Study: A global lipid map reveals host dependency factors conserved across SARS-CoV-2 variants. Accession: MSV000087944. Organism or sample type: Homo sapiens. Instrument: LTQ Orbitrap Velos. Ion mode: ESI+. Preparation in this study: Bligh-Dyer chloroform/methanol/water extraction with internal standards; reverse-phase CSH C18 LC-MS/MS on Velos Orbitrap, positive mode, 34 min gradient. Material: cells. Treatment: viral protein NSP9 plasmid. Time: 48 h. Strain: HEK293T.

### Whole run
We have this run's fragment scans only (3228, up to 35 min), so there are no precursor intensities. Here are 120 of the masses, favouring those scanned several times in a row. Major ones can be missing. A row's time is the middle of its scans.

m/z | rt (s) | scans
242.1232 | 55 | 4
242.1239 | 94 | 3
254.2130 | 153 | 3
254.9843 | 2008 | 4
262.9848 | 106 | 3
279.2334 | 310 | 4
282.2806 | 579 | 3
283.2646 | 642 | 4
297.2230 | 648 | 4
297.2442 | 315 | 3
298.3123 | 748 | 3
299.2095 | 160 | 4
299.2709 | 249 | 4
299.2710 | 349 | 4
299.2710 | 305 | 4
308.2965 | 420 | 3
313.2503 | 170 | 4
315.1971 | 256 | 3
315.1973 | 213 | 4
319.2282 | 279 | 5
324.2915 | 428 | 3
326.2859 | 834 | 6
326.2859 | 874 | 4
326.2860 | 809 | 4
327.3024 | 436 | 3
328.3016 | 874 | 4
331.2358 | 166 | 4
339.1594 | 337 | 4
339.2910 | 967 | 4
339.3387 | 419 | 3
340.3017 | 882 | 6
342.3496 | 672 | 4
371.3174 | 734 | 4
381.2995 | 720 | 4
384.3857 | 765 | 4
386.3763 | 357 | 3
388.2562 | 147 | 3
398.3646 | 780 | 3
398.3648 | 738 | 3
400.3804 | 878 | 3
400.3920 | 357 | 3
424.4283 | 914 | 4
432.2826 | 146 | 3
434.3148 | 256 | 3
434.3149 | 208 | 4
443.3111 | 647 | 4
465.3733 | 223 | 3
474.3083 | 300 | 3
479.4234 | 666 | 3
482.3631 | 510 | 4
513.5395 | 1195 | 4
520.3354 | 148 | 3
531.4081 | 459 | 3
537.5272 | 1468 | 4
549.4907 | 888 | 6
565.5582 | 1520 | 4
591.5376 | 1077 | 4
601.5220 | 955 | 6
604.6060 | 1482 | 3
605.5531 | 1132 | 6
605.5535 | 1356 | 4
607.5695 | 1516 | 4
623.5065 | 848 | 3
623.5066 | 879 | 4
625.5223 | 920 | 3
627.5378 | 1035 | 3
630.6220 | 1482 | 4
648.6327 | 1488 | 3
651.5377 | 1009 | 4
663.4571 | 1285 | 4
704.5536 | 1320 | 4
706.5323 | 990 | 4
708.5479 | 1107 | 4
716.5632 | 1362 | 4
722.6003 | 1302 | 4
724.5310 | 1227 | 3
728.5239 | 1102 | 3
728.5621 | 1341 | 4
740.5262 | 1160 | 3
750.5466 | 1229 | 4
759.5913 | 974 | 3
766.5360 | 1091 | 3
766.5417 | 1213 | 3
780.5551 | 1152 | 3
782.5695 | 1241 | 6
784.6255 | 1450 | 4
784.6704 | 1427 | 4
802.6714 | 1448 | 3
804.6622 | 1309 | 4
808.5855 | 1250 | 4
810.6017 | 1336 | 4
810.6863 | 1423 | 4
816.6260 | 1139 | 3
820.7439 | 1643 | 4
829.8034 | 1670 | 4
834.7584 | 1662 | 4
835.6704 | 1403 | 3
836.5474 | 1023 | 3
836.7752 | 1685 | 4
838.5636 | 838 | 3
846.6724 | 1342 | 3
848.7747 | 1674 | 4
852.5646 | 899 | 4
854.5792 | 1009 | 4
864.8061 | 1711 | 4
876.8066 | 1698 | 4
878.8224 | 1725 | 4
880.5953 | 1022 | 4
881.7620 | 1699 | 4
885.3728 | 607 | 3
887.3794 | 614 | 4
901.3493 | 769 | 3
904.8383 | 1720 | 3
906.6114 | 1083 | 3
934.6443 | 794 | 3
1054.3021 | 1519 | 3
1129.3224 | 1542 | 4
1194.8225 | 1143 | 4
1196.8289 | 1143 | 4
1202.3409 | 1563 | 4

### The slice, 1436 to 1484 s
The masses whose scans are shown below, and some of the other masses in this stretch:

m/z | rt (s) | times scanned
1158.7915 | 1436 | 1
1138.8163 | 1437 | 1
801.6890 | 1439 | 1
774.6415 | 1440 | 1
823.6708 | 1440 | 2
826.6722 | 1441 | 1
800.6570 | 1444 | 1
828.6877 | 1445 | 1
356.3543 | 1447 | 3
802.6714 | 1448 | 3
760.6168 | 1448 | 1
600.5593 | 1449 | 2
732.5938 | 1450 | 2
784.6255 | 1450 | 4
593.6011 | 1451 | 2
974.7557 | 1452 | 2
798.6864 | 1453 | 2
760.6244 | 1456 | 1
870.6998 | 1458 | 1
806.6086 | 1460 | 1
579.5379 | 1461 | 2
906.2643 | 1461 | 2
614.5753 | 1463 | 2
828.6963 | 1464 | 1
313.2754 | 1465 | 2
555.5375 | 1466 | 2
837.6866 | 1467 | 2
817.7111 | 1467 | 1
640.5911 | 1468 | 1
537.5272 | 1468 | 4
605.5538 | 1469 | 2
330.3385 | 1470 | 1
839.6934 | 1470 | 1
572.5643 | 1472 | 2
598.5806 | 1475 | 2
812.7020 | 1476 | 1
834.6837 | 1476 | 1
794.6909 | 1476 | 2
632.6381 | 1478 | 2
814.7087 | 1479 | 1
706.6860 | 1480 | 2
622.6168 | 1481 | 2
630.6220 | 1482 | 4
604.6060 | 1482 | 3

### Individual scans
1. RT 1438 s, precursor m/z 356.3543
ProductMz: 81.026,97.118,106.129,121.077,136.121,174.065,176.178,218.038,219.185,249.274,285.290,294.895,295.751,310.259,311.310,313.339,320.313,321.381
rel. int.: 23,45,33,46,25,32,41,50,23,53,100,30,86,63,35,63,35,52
Tentative composition C22H46NO2+. Much of the strong signal is not assigned to this ion.

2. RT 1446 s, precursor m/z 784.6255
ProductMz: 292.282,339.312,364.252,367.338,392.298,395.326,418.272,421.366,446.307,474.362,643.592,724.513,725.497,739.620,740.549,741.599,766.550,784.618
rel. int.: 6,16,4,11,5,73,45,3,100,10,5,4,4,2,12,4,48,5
A weak lead: PE 40:1, C45H88NO8P, [M+H-H2O]+.

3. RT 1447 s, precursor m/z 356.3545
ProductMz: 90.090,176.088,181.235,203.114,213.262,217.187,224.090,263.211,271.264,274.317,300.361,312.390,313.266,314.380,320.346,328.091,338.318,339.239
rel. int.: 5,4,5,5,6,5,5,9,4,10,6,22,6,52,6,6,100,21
Tentative composition C22H46NO2+.

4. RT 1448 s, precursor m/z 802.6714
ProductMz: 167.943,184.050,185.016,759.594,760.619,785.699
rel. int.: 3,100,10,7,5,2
Tentative composition C46H93NO7P+. Likely class: Glycerophospholipids. This scan alone may not settle the call.

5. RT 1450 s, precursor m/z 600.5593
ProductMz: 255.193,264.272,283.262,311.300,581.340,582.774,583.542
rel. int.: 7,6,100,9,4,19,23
Tentative composition C36H74NO5+.

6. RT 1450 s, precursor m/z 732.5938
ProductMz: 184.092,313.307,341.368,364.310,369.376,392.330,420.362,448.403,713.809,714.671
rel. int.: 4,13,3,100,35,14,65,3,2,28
Tentative composition C41H83NO7P+.

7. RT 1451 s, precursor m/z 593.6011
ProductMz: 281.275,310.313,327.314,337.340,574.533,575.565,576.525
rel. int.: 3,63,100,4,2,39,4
Tentatively CCCCCCCCCCCCCCCCCC(=O)NCCNC(=O)CCCCCCCCCCCCCCCCC or a related isomer (C38H76N2O2, [M+H]+).

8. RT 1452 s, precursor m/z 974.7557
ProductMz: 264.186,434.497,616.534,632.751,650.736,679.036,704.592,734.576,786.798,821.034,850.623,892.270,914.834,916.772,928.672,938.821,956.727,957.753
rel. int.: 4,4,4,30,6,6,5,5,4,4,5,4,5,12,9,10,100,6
Tentative composition C54H104NO13+. This scan alone may not settle the call.

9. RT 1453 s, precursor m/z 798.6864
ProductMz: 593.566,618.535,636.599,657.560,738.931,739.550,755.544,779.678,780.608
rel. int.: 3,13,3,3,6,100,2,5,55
Tentative composition C47H92NO8+. This scan alone may not settle the call. Much of the strong signal is not assigned to this ion.

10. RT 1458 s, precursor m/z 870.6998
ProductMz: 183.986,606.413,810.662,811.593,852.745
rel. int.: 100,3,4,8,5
The ion is C50H97NO8P+. This scan alone may not settle the call.

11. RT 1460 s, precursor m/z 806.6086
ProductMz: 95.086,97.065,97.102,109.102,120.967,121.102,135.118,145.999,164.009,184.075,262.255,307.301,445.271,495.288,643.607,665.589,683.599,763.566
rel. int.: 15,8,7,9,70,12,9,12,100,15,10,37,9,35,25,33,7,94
Tentative composition C45H86NNaO7P+. Likely class: Glycerophospholipids.
Annotated peaks: 95.086 C7H11+; 97.065 C6H9O+; 97.102 C7H13+; 109.102 C8H13+; 121.102 C9H13+; 135.118 C10H15+; 145.999 C2H6NNaO3P+; 164.009 C2H8NNaO4P+; 262.255 C18H32N+; 307.301 C21H39O+; 445.271 C21H43NaO6P+; 495.288 C25H45NaO6P+; 643.607 C43H79O3+; 683.599 C43H80NaO4+; 763.566 C43H81NaO7P+ (C2H5N lost)

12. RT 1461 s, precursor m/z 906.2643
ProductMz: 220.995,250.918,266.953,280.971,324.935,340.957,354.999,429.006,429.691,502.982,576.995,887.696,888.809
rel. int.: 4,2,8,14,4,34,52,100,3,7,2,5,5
Reads as siloxane background ion. This scan alone may not settle the call.

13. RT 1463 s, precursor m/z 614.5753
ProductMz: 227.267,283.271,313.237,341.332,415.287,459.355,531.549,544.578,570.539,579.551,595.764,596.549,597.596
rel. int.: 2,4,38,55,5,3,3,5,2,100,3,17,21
The ion is C37H76NO5+. This scan alone may not settle the call.

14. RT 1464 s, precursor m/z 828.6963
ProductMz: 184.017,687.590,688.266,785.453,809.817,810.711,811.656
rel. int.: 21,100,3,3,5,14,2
Tentative composition C48H94NO9+. This scan alone may not settle the call. Much of the strong signal is not assigned to this ion.

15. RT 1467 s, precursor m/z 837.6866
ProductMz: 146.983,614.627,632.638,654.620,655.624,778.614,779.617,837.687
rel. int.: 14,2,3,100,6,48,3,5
Probably SM 42:1;O2, C47H95N2O6P, as [M+Na]+.
Annotated peaks: 146.983 C2H5NaO4P+; 778.614 C44H86NNaO6P+ (C3H9N lost); 837.687 precursor

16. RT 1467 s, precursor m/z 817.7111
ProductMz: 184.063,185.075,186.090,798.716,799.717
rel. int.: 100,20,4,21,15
Tentative composition C47H96N2O6P+. The selected precursor is its M+2 isotope peak.

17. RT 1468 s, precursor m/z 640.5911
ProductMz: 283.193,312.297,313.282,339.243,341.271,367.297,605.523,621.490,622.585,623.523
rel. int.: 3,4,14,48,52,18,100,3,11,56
Tentative composition C39H78NO5+. Much of the strong signal is not assigned to this ion.

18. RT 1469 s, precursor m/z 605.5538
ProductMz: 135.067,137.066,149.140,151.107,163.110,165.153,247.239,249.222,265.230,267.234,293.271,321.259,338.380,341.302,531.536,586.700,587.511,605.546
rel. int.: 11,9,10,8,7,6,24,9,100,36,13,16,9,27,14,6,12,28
Tentative composition C39H73O4+. Much of the strong signal is not assigned to this ion.

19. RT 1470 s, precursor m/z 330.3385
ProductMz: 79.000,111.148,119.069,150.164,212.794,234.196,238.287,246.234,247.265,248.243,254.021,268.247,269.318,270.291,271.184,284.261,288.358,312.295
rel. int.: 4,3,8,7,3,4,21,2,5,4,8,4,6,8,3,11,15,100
Tentative composition C20H44NO2+. Much of the strong signal is not assigned to this ion.

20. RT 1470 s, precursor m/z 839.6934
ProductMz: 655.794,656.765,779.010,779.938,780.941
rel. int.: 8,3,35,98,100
The ion is C47H95N2NaO6P+. The selected precursor is its M+2 isotope peak.

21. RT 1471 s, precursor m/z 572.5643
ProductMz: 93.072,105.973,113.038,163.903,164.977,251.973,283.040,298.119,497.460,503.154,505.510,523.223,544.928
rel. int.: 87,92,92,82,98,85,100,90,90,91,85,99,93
Tentative composition C35H74NO4+. This scan alone may not settle the call.

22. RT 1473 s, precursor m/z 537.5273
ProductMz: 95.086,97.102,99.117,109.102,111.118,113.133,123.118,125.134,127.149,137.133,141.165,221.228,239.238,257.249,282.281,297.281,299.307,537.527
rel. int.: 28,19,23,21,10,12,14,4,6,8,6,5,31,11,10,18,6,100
Candidate ion formulas, none certain: C35H69O3+, score 0.85. The first would be C35H68O3 as [M+H]+. Under C35H69O3+: assigned ions: 297.281 C19H37O2+, 257.249 C16H33O2+, 239.238 C16H31O+, 221.228 C16H29+, 141.165 C10H21+, 137.133 C10H17+, 127.149 C9H19+, 125.134 C9H17+, 123.118 C9H15+, 113.133 C8H17+, 111.118 C8H15+, 109.102 C8H13+, 99.117 C7H15+, 97.102 C7H13+, 95.086 C7H11+.

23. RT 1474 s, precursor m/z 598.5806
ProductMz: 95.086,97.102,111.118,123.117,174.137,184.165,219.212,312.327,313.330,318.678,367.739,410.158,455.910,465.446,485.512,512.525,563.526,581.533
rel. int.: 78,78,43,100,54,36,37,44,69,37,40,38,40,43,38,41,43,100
Tentative composition C37H76NO4+. This scan alone may not settle the call.

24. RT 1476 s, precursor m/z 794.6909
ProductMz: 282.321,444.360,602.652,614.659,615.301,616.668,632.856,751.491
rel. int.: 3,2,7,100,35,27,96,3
The ion is C48H92NO7+. This scan alone may not settle the call. Much of the strong signal is not assigned to this ion.

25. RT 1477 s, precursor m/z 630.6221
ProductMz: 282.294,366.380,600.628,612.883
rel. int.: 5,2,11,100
Reads as inorganic or metal-containing ion.

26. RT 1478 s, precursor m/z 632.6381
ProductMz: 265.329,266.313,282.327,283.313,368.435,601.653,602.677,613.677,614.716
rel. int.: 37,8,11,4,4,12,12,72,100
Tentative composition C42H82NO2+. This scan alone may not settle the call. Much of the strong signal is not assigned to this ion.

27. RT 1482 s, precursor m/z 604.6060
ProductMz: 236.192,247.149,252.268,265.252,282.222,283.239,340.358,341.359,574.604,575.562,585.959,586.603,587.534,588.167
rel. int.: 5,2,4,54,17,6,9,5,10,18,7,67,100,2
Tentative composition C40H78NO2+.

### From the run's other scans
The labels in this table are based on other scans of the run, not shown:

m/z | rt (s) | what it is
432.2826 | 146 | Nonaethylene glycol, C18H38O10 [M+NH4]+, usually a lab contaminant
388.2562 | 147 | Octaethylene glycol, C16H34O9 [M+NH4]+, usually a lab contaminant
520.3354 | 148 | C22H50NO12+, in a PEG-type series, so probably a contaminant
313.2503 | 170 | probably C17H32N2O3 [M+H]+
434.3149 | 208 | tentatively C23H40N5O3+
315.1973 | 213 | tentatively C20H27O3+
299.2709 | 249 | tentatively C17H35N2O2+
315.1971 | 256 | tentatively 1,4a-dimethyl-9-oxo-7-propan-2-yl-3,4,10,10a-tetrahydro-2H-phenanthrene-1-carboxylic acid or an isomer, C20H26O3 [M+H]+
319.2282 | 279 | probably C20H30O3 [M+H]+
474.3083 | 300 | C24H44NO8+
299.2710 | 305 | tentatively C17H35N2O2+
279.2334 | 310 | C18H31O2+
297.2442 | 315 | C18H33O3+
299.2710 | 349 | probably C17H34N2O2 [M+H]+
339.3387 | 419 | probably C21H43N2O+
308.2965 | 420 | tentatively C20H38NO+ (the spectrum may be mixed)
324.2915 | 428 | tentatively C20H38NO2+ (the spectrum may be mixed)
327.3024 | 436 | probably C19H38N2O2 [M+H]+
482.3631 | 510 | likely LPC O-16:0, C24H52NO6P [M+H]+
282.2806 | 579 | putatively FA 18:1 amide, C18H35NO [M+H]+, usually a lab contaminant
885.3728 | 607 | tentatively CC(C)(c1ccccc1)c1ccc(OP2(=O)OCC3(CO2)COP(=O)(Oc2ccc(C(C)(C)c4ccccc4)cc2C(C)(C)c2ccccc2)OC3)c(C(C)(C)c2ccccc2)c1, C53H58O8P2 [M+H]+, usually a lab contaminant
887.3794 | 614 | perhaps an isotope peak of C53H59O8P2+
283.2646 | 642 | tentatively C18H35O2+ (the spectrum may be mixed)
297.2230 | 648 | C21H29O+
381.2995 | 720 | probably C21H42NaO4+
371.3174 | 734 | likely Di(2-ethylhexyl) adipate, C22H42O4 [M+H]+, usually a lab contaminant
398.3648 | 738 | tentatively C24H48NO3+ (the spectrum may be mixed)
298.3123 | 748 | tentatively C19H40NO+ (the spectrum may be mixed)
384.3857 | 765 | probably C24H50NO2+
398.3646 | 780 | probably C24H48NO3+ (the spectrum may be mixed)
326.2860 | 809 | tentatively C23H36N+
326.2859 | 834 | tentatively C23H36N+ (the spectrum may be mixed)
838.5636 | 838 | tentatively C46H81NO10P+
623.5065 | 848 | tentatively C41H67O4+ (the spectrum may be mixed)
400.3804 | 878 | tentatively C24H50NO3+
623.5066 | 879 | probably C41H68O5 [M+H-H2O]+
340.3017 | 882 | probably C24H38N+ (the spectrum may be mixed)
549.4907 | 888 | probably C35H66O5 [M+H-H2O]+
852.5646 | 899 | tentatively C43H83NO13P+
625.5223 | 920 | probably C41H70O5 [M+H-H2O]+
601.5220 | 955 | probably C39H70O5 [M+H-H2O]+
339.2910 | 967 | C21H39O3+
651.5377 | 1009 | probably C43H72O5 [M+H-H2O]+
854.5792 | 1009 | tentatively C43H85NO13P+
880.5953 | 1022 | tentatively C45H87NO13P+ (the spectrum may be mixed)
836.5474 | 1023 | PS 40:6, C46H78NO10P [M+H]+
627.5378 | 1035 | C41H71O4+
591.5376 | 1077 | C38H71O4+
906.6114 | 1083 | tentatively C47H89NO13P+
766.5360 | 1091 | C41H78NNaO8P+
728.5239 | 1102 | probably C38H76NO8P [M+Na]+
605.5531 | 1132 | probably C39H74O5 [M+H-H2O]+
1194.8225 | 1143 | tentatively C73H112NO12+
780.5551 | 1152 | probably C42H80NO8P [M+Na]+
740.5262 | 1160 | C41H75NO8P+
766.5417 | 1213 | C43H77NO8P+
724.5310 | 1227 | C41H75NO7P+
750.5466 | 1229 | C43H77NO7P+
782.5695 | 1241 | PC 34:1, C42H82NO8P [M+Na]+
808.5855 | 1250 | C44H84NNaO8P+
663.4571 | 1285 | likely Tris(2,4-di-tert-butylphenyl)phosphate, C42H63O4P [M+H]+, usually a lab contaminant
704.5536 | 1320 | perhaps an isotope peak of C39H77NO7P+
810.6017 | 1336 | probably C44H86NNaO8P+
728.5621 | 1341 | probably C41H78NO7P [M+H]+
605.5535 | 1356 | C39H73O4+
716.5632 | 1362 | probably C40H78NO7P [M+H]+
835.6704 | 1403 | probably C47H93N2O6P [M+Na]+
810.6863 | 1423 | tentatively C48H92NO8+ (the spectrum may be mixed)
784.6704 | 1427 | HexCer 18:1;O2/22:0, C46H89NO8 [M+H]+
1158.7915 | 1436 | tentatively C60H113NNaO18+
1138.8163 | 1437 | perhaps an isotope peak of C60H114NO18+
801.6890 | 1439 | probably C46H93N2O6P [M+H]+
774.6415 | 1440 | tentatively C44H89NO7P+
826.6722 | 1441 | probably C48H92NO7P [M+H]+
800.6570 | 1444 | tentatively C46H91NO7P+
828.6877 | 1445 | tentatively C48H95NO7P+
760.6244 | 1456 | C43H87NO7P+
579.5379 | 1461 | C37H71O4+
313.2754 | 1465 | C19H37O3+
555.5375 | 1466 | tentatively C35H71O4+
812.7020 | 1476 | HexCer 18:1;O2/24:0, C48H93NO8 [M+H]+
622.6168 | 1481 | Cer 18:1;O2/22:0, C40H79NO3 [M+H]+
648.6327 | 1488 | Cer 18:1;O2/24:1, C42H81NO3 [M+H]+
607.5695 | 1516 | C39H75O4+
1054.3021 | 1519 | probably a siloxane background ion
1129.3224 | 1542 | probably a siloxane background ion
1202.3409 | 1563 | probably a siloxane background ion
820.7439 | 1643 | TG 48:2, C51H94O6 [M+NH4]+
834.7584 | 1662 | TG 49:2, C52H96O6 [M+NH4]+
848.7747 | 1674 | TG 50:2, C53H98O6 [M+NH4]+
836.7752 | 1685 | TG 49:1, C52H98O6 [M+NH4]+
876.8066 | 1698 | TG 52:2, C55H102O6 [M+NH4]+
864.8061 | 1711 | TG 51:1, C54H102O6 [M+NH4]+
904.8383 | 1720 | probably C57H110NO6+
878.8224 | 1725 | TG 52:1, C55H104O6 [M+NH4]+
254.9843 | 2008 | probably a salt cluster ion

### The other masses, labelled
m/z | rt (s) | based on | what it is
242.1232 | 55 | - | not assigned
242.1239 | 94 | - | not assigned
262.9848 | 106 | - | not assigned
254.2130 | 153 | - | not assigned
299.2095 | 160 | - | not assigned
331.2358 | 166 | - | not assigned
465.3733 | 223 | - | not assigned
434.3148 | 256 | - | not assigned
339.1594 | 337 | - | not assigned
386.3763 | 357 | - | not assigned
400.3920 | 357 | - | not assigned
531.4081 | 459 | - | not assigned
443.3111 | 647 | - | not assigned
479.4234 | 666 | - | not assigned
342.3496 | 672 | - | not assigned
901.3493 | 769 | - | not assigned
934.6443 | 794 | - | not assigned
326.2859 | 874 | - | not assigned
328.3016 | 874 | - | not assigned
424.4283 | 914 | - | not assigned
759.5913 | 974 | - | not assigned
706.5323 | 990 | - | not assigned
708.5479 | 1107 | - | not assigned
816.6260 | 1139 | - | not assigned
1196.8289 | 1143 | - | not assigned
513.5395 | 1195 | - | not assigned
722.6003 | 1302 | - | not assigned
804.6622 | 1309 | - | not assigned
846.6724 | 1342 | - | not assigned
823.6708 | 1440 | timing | probably [M+Na]+ of the molecule that gives 801.6890 (C46H93N2O6P)
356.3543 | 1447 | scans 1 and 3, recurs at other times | tentatively C22H46NO2+ (the spectrum may be mixed) (perhaps background, or a peak's tail)
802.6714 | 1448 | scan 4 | tentatively C46H93NO7P+
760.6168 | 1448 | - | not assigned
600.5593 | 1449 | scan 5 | tentatively C36H74NO5+
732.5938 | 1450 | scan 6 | tentatively C41H83NO7P+
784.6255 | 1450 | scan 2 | tentatively PE 40:1, C45H88NO8P [M+H-H2O]+
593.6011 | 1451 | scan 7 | tentatively CCCCCCCCCCCCCCCCCC(=O)NCCNC(=O)CCCCCCCCCCCCCCCCC or an isomer, C38H76N2O2 [M+H]+, usually a lab contaminant
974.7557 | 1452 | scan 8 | tentatively C54H104NO13+
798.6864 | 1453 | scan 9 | tentatively C47H92NO8+ (the spectrum may be mixed)
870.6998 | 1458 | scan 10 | probably C50H97NO8P+
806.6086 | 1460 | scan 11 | tentatively C45H86NNaO7P+
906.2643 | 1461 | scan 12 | probably a siloxane background ion
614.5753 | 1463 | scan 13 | probably C37H76NO5+
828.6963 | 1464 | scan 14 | tentatively C48H94NO9+ (the spectrum may be mixed)
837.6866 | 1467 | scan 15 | likely SM 42:1;O2, C47H95N2O6P [M+Na]+
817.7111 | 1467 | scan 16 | perhaps an isotope peak of C47H96N2O6P+
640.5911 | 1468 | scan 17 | tentatively C39H78NO5+ (the spectrum may be mixed)
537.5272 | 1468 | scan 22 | not assigned
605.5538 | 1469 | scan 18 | tentatively C39H73O4+ (the spectrum may be mixed)
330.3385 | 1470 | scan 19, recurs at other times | tentatively C20H44NO2+ (the spectrum may be mixed) (perhaps background, or a peak's tail)
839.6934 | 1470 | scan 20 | perhaps an isotope peak of C47H95N2NaO6P+
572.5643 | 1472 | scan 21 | tentatively C35H74NO4+
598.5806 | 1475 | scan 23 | tentatively C37H76NO4+
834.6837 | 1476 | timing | probably [M+Na]+ of the molecule that gives 812.7020 (HexCer 18:1;O2/24:0)
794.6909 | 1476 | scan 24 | probably C48H92NO7+ (the spectrum may be mixed)
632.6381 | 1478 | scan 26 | tentatively C42H82NO2+ (the spectrum may be mixed)
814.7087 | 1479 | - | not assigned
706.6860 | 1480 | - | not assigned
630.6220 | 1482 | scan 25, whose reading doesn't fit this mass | not assigned
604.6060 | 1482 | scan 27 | tentatively C40H78NO2+
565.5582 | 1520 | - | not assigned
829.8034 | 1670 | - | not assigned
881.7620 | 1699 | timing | probably [M+Na]+ of the molecule that gives 876.8066 (TG 52:2)

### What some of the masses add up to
- At 1439 s, 2 masses probably come from one molecule, C46H93N2O6P: 801.6890 [M+H]+ and 823.6708 [M+Na]+.
- At 1476 s, 2 masses probably come from one molecule, HexCer 18:1;O2/24:0 (C48H93NO8): 812.7020 [M+H]+ and 834.6837 [M+Na]+.
- At 1698 s, 2 masses probably come from one molecule, TG 52:2 (C55H102O6): 876.8066 [M+NH4]+ and 881.7620 [M+Na]+.